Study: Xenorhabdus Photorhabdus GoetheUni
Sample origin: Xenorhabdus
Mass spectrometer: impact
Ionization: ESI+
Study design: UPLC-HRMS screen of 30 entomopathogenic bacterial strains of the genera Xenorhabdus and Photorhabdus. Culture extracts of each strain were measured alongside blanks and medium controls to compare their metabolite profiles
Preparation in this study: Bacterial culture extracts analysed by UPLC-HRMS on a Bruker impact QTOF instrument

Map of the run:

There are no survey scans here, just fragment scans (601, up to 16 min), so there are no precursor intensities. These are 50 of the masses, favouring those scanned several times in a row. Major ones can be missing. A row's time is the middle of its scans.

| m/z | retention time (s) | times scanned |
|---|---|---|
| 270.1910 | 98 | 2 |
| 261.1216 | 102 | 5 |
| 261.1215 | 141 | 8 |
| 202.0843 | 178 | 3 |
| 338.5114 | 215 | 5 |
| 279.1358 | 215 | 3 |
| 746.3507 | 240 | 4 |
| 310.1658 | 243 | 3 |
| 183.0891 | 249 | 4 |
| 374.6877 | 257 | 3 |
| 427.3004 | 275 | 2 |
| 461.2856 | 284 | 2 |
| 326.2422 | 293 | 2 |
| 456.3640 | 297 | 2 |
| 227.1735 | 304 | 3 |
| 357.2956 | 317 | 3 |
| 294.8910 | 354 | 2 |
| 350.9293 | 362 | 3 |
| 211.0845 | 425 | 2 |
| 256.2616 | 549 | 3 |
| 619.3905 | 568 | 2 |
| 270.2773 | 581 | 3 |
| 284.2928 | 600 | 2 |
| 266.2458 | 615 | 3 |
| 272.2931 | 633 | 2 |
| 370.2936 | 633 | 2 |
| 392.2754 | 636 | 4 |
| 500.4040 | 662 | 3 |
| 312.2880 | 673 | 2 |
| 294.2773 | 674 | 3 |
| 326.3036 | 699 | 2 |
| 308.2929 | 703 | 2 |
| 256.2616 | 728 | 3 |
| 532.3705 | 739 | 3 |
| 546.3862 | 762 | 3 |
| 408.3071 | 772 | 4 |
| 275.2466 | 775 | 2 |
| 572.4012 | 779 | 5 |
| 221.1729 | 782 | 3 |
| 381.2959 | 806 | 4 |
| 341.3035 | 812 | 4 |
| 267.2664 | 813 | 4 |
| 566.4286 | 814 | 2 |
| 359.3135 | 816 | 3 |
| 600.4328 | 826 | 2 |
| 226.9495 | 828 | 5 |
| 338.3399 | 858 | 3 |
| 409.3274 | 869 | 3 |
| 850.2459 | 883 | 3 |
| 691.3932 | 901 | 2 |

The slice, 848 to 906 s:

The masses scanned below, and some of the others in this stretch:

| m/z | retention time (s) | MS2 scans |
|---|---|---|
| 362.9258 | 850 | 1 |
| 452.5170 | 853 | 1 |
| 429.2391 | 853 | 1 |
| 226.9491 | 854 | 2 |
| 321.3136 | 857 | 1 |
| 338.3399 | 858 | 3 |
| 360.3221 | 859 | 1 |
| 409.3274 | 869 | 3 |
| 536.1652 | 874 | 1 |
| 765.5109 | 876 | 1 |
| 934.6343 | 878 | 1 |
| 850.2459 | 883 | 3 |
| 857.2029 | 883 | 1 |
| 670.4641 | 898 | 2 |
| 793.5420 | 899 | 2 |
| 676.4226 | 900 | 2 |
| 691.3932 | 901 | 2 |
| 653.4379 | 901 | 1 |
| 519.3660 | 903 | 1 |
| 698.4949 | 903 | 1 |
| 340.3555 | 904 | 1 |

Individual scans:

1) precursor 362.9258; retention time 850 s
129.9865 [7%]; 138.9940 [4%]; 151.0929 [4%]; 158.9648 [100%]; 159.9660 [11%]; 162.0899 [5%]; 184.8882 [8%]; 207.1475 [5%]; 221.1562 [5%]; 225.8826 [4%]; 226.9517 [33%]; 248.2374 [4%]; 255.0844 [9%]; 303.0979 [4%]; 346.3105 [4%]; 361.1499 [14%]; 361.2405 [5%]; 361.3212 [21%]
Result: Likely salt cluster ion. A better scan would help confirm this.

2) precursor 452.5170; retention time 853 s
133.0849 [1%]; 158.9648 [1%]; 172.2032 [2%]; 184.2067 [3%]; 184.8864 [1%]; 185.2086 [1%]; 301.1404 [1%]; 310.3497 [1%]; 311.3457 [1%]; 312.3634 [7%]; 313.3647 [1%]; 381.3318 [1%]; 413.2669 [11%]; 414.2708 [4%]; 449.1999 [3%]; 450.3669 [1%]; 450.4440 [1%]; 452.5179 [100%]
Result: Best ion formula, uncertain: C31H66N+. A better scan would help confirm this.

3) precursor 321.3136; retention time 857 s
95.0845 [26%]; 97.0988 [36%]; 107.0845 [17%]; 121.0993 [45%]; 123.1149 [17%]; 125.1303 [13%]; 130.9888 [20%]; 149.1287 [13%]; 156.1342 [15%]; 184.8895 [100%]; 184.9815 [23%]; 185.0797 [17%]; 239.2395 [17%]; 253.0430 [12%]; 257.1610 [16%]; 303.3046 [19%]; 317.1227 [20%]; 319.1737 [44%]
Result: The ion is C22H41O+. A better scan would help confirm this. Some main peaks are unassigned, so the spectrum may be mixed.

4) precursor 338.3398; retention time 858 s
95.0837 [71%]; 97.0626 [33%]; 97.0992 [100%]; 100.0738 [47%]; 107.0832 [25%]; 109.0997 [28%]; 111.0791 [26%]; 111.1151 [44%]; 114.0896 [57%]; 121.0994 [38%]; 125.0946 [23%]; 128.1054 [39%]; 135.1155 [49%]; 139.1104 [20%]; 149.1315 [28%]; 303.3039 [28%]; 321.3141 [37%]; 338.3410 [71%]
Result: [M+H]+ of C22H43NO. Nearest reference: FA 22:1 amide; the fit is partial.
Peak assignments: 338.3410 C22H44NO+ precursor; 321.3141 C22H41O+ (NH3 lost); 303.3039 C22H39+ (H2O + NH3 lost); 149.1315 C11H17+; 139.1104 C9H15O+; 135.1155 C10H15+; 128.1054 C7H14NO+; 125.0946 C8H13O+; 121.0994 C9H13+; 114.0896 C6H12NO+; 111.1151 C8H15+; 109.0997 C8H13+; 107.0832 C8H11+; 100.0738 C5H10NO+; 97.0992 C7H13+; 95.0837 C7H11+

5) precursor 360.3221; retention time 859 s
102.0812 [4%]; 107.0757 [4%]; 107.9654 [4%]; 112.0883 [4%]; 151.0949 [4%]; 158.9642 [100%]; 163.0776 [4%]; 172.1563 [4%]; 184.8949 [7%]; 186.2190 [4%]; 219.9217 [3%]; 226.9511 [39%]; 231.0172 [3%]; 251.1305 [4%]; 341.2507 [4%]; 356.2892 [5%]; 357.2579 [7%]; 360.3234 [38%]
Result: Appears at about the same time as scan 4, and together they fit one molecule, C22H43NO, as [M+H]+ there and [M+Na]+ here. So this ion is probably C22H43NNaO+.

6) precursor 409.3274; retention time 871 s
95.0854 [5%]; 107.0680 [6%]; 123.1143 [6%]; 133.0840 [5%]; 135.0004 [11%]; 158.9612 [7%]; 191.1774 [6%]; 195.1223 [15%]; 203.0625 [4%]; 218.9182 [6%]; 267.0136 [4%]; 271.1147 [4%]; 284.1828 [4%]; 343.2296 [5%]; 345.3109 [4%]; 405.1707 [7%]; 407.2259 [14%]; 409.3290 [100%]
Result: The ion is C23H46NaO4+. Another ion of the same compound would help confirm this.

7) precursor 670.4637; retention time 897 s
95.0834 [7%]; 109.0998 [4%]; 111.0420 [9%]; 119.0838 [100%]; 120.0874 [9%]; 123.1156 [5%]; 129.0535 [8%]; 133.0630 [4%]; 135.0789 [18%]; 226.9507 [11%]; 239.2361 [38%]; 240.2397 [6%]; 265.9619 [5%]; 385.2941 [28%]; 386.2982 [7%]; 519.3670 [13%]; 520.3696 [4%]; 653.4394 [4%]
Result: Best ion formula, uncertain: C40H64NO7+.
Peak assignments: 519.3670 C31H51O6+; 239.2361 C16H31O+; 135.0789 C9H11O+; 129.0535 C6H9O3+; 123.1156 C9H15+; 119.0838 C9H11+; 111.0420 C6H7O2+; 109.0998 C8H13+; 95.0834 C7H11+

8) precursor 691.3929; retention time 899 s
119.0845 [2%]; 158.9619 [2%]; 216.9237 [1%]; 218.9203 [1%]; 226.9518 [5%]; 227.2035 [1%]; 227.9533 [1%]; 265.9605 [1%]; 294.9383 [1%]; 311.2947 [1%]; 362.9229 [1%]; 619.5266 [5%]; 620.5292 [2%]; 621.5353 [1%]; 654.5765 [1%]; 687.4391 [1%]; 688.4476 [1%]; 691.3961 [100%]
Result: Best ion formula, uncertain: C40H60KO7+. Another ion of the same compound would help confirm this.

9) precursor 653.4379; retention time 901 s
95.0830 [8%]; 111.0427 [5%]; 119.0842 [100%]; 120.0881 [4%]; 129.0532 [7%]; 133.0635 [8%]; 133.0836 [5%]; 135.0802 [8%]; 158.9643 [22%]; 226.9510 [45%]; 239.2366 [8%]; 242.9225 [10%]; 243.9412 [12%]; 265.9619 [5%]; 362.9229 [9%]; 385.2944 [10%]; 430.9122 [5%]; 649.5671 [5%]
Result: Best ion formula, uncertain: C40H61O7+. Another ion of the same compound would help confirm this.
Peak assignments: 385.2944 C22H41O5+; 239.2366 C16H31O+; 135.0802 C9H11O+; 133.0635 C9H9O+; 129.0532 C6H9O3+; 119.0842 C9H11+; 111.0427 C6H7O2+; 95.0830 C7H11+

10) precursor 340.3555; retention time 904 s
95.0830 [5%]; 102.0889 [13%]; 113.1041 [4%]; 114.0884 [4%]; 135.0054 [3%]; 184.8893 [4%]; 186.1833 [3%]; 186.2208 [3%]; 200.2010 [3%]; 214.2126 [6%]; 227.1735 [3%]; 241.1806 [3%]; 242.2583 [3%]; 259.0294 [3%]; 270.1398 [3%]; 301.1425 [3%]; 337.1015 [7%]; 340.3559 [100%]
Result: Best ion formula, uncertain: C22H46NO+.

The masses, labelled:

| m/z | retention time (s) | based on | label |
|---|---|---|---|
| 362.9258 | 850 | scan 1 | probably a salt cluster ion |
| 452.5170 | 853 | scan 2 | tentatively C31H66N+ |
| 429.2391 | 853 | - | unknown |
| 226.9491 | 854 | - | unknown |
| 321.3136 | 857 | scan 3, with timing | probably [M+H-NH3]+ of the molecule that gives 338.3399 (tentatively FA 22:1 amide or an isomer), usually a lab contaminant |
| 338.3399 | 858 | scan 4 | tentatively FA 22:1 amide or an isomer, C22H43NO [M+H]+, usually a lab contaminant |
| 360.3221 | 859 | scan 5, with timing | probably [M+Na]+ of the molecule that gives 338.3399 (tentatively FA 22:1 amide or an isomer), usually a lab contaminant |
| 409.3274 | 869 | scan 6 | probably C23H46NaO4+ |
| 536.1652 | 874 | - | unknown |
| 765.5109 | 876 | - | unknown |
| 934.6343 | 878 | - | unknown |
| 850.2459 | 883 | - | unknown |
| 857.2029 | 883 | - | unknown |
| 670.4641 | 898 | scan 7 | tentatively C40H64NO7+ |
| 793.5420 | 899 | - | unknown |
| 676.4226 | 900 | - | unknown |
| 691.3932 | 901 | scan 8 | tentatively C40H60KO7+ |
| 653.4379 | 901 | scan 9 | tentatively C40H61O7+ |
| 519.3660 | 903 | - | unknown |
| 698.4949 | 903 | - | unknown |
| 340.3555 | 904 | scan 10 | tentatively C22H46NO+ |

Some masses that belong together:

- At 858 s, 3 masses probably come from one molecule, tentatively FA 22:1 amide or an isomer (C22H43NO), usually a lab contaminant: 338.3399 [M+H]+, 360.3221 [M+Na]+ and 321.3136 [M+H-NH3]+.